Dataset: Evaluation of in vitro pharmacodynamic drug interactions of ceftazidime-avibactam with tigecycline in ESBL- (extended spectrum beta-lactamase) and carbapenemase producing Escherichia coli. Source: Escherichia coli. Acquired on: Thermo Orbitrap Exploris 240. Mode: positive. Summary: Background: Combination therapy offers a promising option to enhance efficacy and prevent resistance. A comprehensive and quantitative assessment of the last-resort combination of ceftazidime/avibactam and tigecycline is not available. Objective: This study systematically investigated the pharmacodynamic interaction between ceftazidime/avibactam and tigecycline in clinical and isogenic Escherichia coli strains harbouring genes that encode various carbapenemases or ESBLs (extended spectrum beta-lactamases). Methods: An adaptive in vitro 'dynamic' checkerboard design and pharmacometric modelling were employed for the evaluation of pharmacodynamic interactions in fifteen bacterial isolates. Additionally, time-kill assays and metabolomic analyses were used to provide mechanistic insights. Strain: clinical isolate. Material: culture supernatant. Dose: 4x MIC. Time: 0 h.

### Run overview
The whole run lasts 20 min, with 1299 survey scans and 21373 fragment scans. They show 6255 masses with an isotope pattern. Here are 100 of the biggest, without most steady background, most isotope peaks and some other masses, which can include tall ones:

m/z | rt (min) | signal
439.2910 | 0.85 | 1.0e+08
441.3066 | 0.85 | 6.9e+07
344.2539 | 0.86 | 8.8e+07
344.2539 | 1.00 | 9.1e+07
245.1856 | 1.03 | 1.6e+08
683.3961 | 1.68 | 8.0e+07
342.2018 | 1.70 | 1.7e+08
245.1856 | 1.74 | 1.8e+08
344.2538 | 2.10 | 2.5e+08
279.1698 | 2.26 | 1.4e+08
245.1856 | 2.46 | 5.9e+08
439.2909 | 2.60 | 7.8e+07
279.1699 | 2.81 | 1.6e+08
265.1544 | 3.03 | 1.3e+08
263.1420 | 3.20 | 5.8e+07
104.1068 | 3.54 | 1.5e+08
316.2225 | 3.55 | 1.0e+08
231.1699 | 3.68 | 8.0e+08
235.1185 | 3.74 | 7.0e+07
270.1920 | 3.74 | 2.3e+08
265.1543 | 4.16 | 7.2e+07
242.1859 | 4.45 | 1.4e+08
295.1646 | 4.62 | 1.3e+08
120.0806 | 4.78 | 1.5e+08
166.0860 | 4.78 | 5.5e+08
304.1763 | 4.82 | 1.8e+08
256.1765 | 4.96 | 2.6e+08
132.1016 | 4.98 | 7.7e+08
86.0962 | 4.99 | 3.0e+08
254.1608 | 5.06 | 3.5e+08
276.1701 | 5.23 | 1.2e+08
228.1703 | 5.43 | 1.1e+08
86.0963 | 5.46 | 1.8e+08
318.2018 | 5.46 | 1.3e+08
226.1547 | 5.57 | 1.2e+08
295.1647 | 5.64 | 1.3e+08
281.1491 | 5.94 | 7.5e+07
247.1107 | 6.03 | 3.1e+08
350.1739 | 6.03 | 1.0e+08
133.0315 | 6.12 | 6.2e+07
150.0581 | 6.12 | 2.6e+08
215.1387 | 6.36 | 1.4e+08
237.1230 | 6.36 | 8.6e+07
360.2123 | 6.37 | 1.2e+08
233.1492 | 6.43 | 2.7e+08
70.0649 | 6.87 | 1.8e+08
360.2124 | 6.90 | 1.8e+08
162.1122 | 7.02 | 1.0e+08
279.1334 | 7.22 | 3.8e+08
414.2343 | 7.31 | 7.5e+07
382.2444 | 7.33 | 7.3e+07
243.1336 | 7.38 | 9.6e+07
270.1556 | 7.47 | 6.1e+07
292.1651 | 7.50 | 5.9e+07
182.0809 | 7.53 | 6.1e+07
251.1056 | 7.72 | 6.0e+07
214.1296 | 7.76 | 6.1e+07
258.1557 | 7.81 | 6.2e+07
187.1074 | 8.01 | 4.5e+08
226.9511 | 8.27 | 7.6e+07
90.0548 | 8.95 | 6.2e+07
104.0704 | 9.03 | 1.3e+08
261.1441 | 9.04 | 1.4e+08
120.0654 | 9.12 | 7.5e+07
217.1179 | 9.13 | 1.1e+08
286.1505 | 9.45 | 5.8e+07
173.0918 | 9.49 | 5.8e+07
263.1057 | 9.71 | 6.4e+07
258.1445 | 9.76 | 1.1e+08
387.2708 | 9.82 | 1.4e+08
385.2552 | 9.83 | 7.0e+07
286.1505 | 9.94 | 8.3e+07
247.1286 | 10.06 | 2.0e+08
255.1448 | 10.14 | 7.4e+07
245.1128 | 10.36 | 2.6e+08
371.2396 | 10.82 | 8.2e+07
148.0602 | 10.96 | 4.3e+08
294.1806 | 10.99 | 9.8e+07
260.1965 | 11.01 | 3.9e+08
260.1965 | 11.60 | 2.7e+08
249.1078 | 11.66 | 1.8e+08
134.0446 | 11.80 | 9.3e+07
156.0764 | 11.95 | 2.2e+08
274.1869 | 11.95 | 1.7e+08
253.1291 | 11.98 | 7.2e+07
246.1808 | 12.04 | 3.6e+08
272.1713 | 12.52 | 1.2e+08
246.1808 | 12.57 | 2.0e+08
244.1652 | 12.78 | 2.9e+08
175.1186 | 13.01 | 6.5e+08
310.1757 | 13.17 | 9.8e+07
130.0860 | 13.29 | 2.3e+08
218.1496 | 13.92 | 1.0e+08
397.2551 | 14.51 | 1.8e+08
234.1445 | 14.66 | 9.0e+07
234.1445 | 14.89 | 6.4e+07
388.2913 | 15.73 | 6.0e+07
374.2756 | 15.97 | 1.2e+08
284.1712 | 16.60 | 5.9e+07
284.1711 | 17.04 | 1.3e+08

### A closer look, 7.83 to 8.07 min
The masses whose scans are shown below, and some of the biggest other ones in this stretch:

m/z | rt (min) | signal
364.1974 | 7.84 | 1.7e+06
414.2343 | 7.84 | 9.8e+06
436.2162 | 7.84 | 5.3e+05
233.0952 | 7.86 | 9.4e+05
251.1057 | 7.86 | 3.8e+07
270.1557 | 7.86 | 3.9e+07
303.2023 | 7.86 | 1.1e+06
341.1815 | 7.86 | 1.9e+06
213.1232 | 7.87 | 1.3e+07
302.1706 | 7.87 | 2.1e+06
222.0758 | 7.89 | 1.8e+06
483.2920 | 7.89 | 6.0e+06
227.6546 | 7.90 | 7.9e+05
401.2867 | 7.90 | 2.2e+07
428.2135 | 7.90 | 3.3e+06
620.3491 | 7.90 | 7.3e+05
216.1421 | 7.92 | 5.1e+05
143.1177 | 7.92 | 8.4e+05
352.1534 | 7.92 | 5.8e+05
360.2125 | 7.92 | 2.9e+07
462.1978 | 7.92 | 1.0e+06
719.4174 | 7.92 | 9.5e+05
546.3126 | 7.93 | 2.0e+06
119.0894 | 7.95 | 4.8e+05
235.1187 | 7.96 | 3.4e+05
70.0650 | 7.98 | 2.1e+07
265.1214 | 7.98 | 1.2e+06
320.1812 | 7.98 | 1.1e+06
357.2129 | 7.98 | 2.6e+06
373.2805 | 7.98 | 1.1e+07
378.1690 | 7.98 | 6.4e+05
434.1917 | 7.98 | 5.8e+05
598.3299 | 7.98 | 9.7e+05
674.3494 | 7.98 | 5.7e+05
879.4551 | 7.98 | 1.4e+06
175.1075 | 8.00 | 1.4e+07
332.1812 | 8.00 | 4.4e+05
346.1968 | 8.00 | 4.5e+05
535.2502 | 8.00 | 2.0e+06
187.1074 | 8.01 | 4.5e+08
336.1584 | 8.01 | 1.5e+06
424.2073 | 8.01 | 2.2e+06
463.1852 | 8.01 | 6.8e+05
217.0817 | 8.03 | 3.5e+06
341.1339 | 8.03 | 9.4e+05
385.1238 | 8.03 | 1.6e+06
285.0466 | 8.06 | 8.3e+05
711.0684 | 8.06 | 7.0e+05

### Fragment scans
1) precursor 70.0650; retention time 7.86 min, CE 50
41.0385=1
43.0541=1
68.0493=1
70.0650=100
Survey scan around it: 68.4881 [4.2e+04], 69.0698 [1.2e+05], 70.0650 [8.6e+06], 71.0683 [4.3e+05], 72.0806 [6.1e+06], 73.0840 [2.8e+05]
The ion is C4H8N+. May be an in-source fragment.
Assigned peaks:
- m/z 41.0385 C3H5+ (CH3N lost)
- m/z 43.0541 C3H7+ (HCN lost)
- m/z 70.0650 precursor

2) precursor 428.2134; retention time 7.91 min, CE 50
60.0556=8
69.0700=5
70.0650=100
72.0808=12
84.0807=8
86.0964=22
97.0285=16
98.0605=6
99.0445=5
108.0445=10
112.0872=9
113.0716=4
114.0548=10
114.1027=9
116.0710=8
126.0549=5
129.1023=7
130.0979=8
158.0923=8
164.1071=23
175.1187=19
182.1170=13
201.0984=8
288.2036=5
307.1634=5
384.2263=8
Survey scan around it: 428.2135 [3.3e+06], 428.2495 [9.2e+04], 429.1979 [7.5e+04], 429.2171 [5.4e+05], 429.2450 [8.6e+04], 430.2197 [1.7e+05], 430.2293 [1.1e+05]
By mass alone: 164.1071 C10H14NO+, 158.0923 C6H12N3O2+, 129.1023 C6H13N2O+, 114.1027 C5H12N3+, 114.0548 C5H8NO2+, 112.0872 C5H10N3+, 108.0445 C6H6NO+, 97.0285 C5H5O2+, 86.0964 C5H12N+, 84.0807 C5H10N+, 72.0808 C4H10N+, 70.0650 C4H8N+. Ranked ion formulas (unconfirmed): C18H30N5O7+ 0.35. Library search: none.

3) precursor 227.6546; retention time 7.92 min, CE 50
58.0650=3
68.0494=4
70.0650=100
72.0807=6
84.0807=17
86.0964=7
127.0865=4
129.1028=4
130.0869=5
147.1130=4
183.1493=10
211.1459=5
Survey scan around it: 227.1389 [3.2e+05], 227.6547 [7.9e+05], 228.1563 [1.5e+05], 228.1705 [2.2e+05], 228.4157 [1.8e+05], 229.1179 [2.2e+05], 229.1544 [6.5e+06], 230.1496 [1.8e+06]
Formula: undetermined. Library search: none.

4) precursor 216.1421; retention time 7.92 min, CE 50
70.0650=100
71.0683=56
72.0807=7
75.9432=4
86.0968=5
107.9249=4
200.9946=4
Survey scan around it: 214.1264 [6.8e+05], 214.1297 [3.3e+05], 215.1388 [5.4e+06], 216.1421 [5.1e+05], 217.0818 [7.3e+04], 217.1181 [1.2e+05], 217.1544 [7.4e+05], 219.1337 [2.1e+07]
Likely H-Pro-Val-OH, CC(C)C(NC(=O)C1CCCN1)C(=O)O or a close isomer (C10H18N2O3, [M+H]+). Likely class: Carboxylic acids and derivatives. The selected precursor is its M+1 isotope peak.

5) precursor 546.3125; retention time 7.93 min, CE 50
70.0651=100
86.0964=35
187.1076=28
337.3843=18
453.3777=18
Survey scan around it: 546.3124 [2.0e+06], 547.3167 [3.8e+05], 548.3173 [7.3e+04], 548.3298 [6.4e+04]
By mass alone: 86.0964 C5H12N+, 70.0651 C4H8N+. Formula: undetermined. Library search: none.

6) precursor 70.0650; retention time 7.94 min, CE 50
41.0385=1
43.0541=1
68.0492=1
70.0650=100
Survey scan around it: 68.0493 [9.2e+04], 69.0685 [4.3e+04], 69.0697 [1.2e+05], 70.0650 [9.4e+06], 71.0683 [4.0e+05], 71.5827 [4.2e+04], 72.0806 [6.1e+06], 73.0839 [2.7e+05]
The ion is C4H8N+. May be an in-source fragment.
Assigned peaks:
- m/z 41.0385 C3H5+ (CH3N lost)
- m/z 43.0541 C3H7+ (HCN lost)
- m/z 70.0650 precursor

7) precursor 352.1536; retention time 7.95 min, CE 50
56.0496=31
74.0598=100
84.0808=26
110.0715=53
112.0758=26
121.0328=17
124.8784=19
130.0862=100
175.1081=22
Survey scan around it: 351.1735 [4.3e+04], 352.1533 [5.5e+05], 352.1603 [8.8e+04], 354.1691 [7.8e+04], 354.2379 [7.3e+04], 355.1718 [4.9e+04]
Tentatively Thr-Thr-Met, CSCCC(NC(=O)C(NC(=O)C(N)C(C)O)C(C)O)C(=O)O or a related isomer (C13H25N3O6S, [M+H]+).
Possible structures for C13H25N3O6S [M+H]+ (probability):
- Thr-Thr-Met, CSCCC(NC(=O)C(NC(=O)C(N)C(C)O)C(C)O)C(=O)O: 46%
- something else: 54%
Assigned peaks:
- m/z 56.0496 C3H6N+
- m/z 74.0598 C3H8NO+
- m/z 84.0808 C5H10N+
- m/z 110.0715 C5H8N3+
- m/z 112.0758 C6H10NO+
- m/z 130.0862 C6H12NO2+
- m/z 175.1081 C7H15N2O3+ (C6H11NO3S lost)

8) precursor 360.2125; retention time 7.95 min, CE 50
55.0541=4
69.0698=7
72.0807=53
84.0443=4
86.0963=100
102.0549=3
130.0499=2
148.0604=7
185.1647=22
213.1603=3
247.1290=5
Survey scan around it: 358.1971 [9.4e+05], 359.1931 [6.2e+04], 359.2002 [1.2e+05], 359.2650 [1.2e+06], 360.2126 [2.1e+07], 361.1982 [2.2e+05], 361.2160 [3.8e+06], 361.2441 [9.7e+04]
Tentatively Ile-Val-Glu, CCC(C)C(N)C(=O)NC(C(=O)NC(CCC(=O)O)C(=O)O)C(C)C or a related isomer (C16H29N3O6, [M+H]+). Likely class: Polypeptides.
Possible structures for C16H29N3O6 [M+H]+ (probability):
- Ile-Val-Glu, CCC(C)C(N)C(=O)NC(C(=O)NC(CCC(=O)O)C(=O)O)C(C)C: 30%
- Leu-Val-Glu, CC(C)CC(N)C(=O)NC(C(=O)NC(CCC(=O)O)C(=O)O)C(C)C: 6%
- Val-Ile-Glu, CCC(C)C(NC(=O)C(N)C(C)C)C(=O)NC(CCC(=O)O)C(=O)O: 4%
- something else: 60%
Assigned peaks:
- m/z 55.0541 C4H7+
- m/z 69.0698 C5H9+
- m/z 72.0807 C4H10N+
- m/z 84.0443 C4H6NO+
- m/z 86.0963 C5H12N+
- m/z 148.0604 C5H10NO4+
- m/z 185.1647 C10H21N2O+ (C6H9NO5 lost)
- m/z 247.1290 C10H19N2O5+ (C6H11NO lost)

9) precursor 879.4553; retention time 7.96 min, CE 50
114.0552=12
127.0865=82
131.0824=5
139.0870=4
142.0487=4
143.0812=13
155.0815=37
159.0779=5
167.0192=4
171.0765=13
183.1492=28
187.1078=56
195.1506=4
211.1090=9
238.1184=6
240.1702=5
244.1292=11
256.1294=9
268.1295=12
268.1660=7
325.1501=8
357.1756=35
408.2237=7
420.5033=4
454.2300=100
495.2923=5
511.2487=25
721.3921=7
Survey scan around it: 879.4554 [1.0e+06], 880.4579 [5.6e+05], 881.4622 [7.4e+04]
Ion formula probably C39H63N10O13+.
Assigned peaks:
- m/z 114.0552 C5H8NO2+
- m/z 127.0865 C6H11N2O+
- m/z 139.0870 C7H11N2O+
- m/z 143.0812 C6H11N2O2+
- m/z 155.0815 C7H11N2O2+
- m/z 171.0765 C7H11N2O3+
- m/z 183.1492 C10H19N2O+
- m/z 187.1078 C8H15N2O3+
- m/z 238.1184 C11H16N3O3+
- m/z 240.1702 C12H22N3O2+
- m/z 244.1292 C10H18N3O4+
- m/z 268.1660 C13H22N3O3+
- m/z 325.1501 C14H21N4O5+
- m/z 408.2237 C19H30N5O5+
- m/z 511.2487 C21H39N2O12+

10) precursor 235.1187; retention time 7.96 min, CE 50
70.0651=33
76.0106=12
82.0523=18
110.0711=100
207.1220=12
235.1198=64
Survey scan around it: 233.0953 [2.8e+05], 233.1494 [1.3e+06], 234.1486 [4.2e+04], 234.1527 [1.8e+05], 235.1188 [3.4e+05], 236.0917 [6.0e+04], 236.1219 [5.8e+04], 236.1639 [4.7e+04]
[M+H]+ of C11H14N4O2, probably Cyclo(his-pro), O=C1C(Cc2cnc[nH]2)N=C(O)C2CCCN12.
Possible structures for C11H14N4O2 [M+H]+ (probability):
- Cyclo(his-pro), O=C1C(Cc2cnc[nH]2)N=C(O)C2CCCN12: 85%
- something else: 15%
Assigned peaks:
- m/z 70.0651 C4H8N+ pyrrolinium (proline/pyrrolidine immonium)
- m/z 110.0711 C5H8N3+ histidine immonium
- m/z 235.1198 precursor

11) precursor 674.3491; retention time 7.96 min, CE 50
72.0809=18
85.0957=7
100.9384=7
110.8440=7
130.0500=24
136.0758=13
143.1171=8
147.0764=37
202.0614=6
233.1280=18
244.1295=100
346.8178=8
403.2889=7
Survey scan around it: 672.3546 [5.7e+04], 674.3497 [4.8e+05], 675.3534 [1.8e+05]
Tentatively CC(N)C(=O)NC(C(=O)N1CCCC1C(=O)NC(Cc1ccc(O)cc1)C(=O)N1CCCC1C(=O)NC(CCC(N)=O)C(=O)O)C(C)C or a related isomer (C32H47N7O9, [M+H]+).
Possible structures for C32H47N7O9 [M+H]+ (probability):
- CC(N)C(=O)NC(C(=O)N1CCCC1C(=O)NC(Cc1ccc(O)cc1)C(=O)N1CCCC1C(=O)NC(CCC(N)=O)C(=O)O)C(C)C: 30%
- something else: 70%
Assigned peaks:
- m/z 72.0809 C4H10N+
- m/z 130.0500 C5H8NO3+
- m/z 136.0758 C8H10NO+
- m/z 143.1171 C7H15N2O+
- m/z 147.0764 C5H11N2O3+
- m/z 202.0614 C10H8N3O2+
- m/z 233.1280 C13H17N2O2+

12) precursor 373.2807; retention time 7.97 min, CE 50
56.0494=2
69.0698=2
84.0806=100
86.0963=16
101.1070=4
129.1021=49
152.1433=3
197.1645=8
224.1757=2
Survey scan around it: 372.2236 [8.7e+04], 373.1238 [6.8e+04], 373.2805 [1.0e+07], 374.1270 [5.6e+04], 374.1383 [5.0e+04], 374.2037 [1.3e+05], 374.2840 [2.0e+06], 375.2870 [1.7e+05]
Tentatively Leu-Lys-Leu, CC(C)CC(N)C(=O)NC(CCCCN)C(=O)NC(CC(C)C)C(=O)O or a related isomer (C18H36N4O4, [M+H]+). Likely class: Polypeptides.
Assigned peaks:
- m/z 84.0806 C5H10N+
- m/z 86.0963 C5H12N+
- m/z 101.1070 C5H13N2+
- m/z 129.1021 C6H13N2O+
- m/z 197.1645 C11H21N2O+ (C7H16N2O3 lost)

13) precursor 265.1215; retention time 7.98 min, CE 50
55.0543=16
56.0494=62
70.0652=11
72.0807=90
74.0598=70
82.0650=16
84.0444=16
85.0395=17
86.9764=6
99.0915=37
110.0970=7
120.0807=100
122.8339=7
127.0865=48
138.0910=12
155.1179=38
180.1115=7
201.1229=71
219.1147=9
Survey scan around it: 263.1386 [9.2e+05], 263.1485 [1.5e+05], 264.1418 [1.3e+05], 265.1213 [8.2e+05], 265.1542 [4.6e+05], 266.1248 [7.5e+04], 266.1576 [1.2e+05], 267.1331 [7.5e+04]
Ion C10H21N2O4S+, likely [M+H]+ of C10H20N2O4S; structure open. Likely class: Carboxylic acids and derivatives.
Possible structures for C10H20N2O4S [M+H]+ (probability):
- CC(C)C(NC(=O)C(N)CCS(C)=O)C(=O)O (in silico): 15%
- CC(C)C(N)C(=O)NC(CC[S+](C)[O-])C(=O)O: 9%
- something else: 76%
Assigned peaks:
- m/z 55.0543 C4H7+
- m/z 56.0494 C3H6N+
- m/z 70.0652 C4H8N+ (C6H13NO4S lost)
- m/z 72.0807 C4H10N+ (C6H11NO4S lost)
- m/z 74.0598 C3H8NO+ (C7H13NO3S lost)
- m/z 82.0650 C5H8N+ (C5H13NO4S lost)
- m/z 84.0444 C4H6NO+ (C6H15NO3S lost)
- m/z 85.0395 C3H5N2O+ (C7H16O3S lost)
- m/z 99.0915 C5H11N2+ (C5H10O4S lost)
- m/z 110.0970 C7H12N+ (C3H9NO4S lost)
- m/z 120.0807 C8H10N+
- m/z 127.0865 C6H11N2O+ (C4H10O3S lost)
- m/z 138.0910 C8H12NO+
- m/z 155.1179 C8H15N2O+ (C2H6O3S lost)
- m/z 201.1229 C9H17N2O3+ (CH4OS lost)

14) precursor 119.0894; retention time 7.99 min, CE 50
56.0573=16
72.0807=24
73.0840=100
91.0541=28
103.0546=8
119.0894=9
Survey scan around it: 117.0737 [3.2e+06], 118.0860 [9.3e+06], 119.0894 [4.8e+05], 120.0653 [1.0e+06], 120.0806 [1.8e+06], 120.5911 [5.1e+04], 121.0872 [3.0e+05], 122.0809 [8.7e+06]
Losses from the precursor: CH2O2 to 73.0840. Formula: undetermined. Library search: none.

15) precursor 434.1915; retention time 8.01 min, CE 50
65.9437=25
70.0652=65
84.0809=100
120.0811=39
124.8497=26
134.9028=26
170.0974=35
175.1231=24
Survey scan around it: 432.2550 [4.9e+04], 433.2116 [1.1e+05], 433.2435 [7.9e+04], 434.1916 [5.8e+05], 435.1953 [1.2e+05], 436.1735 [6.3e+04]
By mass alone: 120.0811 C8H10N+, 84.0809 C5H10N+, 70.0652 C4H8N+. Ranked ion formulas (unconfirmed): C21H28N3O7+ 0.45. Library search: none.

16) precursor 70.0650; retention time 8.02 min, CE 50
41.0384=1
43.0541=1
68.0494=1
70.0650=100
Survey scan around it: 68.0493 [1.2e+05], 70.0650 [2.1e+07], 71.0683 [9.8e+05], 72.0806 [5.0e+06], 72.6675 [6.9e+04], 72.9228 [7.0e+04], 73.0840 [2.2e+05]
The ion is C4H8N+. May be an in-source fragment.
Assigned peaks:
- m/z 41.0384 C3H5+ (CH3N lost)
- m/z 43.0541 C3H7+ (HCN lost)
- m/z 70.0650 precursor

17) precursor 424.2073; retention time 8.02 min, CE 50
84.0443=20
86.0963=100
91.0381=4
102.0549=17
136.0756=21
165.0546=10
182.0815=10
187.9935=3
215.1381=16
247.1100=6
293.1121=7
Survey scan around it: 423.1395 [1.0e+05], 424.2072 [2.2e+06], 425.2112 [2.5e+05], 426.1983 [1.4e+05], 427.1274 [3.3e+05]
Tentatively Ile-Glu-Tyr, CCC(C)C(N)C(=O)NC(CCC(=O)O)C(=O)NC(Cc1ccc(O)cc1)C(=O)O or a related isomer (C20H29N3O7, [M+H]+). Likely class: Polypeptides.
Possible structures for C20H29N3O7 [M+H]+ (probability):
- Ile-Glu-Tyr, CCC(C)C(N)C(=O)NC(CCC(=O)O)C(=O)NC(Cc1ccc(O)cc1)C(=O)O: 33%
- Leu-Glu-Tyr, CC(C)CC(N)C(=O)NC(CCC(=O)O)C(=O)NC(Cc1ccc(O)cc1)C(=O)O: 5%
- something else: 62%
Assigned peaks:
- m/z 84.0443 C4H6NO+
- m/z 86.0963 C5H12N+
- m/z 102.0549 C4H8NO2+
- m/z 136.0756 C8H10NO+
- m/z 165.0546 C9H9O3+
- m/z 182.0815 C9H12NO3+
- m/z 215.1381 C10H19N2O3+
- m/z 293.1121 C14H17N2O5+ (C6H13NO2 lost)

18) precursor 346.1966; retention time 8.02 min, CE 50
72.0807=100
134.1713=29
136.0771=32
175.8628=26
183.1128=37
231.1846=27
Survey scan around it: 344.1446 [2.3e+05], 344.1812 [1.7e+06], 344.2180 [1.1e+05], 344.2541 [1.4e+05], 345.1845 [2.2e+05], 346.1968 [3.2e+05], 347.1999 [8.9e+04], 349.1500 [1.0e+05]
Ion C15H28N3O6+, likely [M+H]+ of C15H27N3O6; structure open. This scan alone may not settle the call.
Assigned peaks:
- m/z 72.0807 C4H10N+
- m/z 183.1128 C9H15N2O2+ (C6H13NO4 lost)

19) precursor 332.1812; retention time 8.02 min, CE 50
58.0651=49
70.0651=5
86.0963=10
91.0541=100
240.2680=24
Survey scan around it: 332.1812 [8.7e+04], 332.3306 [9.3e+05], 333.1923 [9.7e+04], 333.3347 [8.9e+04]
Ion C14H26N3O6+, likely [M+H]+ of C14H25N3O6; structure open. This scan alone may not settle the call. The spectrum may be mixed.
Possible structures for C14H25N3O6 [M+H]+ (probability):
- Ile-Ala-Glu, CCC(C)C(N)C(=O)NC(C)C(=O)NC(CCC(=O)O)C(=O)O: 25%
- Ala-Ile-Glu, CCC(C)C(NC(=O)C(C)N)C(=O)NC(CCC(=O)O)C(=O)O: 11%
- something else: 64%
Assigned peaks:
- m/z 58.0651 C3H8N+
- m/z 70.0651 C4H8N+
- m/z 86.0963 C5H12N+
- m/z 91.0541 C7H7+

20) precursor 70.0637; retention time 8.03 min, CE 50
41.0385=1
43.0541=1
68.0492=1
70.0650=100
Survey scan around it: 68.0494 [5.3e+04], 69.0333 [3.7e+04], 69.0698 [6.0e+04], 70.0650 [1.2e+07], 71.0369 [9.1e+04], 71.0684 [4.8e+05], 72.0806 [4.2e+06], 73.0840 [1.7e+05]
Ion formula probably C4H8N+.
Assigned peaks:
- m/z 41.0385 C3H5+ (CH3N lost)
- m/z 43.0541 C3H7+ (HCN lost)
- m/z 70.0650 precursor

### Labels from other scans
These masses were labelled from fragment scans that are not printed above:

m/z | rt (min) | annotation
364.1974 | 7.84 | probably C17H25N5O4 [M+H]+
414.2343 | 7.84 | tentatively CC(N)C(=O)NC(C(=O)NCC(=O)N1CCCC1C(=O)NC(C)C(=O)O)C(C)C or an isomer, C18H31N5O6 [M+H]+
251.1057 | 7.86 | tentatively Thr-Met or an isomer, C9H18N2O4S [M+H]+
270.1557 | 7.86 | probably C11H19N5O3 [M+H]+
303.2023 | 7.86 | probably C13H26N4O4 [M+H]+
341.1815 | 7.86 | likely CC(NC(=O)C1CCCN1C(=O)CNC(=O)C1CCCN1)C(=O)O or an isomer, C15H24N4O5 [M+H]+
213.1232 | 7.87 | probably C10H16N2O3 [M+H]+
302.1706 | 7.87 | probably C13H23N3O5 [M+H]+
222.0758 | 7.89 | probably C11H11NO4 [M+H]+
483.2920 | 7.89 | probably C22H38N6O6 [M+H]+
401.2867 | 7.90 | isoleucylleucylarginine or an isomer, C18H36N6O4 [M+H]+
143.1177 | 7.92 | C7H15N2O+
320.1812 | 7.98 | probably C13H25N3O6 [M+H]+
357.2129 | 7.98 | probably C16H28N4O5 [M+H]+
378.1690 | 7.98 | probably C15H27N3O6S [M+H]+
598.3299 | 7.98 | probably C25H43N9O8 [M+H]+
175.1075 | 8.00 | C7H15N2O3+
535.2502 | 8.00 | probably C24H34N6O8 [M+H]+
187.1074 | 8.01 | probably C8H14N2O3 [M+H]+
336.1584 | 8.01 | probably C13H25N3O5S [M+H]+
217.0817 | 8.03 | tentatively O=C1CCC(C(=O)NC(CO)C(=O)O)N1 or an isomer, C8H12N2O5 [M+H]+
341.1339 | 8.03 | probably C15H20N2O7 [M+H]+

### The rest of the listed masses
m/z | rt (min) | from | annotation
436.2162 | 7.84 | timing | probably [M+Na]+ of the molecule that gives 414.2343 (C18H31N5O6)
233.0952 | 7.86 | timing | probably [M+H-H2O]+ of the molecule that gives 251.1057 (tentatively Thr-Met or an isomer)
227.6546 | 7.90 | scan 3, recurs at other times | unknown (perhaps background, or a peak's tail)
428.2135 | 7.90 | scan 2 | unknown
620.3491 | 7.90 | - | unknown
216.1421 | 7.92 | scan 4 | perhaps an isotope peak of C10H19N2O3+
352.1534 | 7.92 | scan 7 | tentatively Thr-Thr-Met or an isomer, C13H25N3O6S [M+H]+
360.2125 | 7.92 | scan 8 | tentatively Ile-Val-Glu or an isomer, C16H29N3O6 [M+H]+
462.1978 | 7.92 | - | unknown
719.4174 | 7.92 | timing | probably [2M+H]+ of the molecule that gives 360.2125 (tentatively Ile-Val-Glu or an isomer)
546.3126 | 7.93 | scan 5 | unknown
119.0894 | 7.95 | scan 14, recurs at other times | unknown (perhaps background, or a peak's tail)
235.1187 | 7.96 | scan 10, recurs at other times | likely Cyclo(his-pro), C11H14N4O2 [M+H]+ (perhaps background, or a peak's tail)
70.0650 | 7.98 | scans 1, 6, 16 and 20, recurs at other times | C4H8N+ (perhaps background, or a peak's tail)
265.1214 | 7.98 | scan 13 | probably C10H20N2O4S [M+H]+
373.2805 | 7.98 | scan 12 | tentatively Leu-Lys-Leu or an isomer, C18H36N4O4 [M+H]+
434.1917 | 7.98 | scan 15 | unknown
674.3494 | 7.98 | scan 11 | tentatively CC(N)C(=O)NC(C(=O)N1CCCC1C(=O)NC(Cc1ccc(O)cc1)C(=O)N1CCCC1C(=O)NC(CCC(N)=O)C(=O)O)C(C)C or an isomer, C32H47N7O9 [M+H]+
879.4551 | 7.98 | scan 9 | tentatively C39H63N10O13+
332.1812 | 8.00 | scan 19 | probably C14H25N3O6 [M+H]+ (the spectrum may be mixed)
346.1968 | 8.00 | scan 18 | probably C15H27N3O6 [M+H]+
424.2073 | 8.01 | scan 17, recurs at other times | tentatively Ile-Glu-Tyr or an isomer, C20H29N3O7 [M+H]+ (perhaps background, or a peak's tail)
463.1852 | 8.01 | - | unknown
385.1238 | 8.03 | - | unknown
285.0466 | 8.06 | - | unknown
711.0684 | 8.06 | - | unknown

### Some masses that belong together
- At 7.84 min, 2 masses probably come from one molecule, tentatively CC(N)C(=O)NC(C(=O)NCC(=O)N1CCCC1C(=O)NC(C)C(=O)O)C(C)C or an isomer (C18H31N5O6): 414.2343 [M+H]+ and 436.2162 [M+Na]+.
- At 7.86 min, 2 masses probably come from one molecule, tentatively Thr-Met or an isomer (C9H18N2O4S): 251.1057 [M+H]+ and 233.0952 [M+H-H2O]+.
- At 7.92 min, 2 masses probably come from one molecule, tentatively Ile-Val-Glu or an isomer (C16H29N3O6): 360.2125 [M+H]+ and 719.4174 [2M+H]+.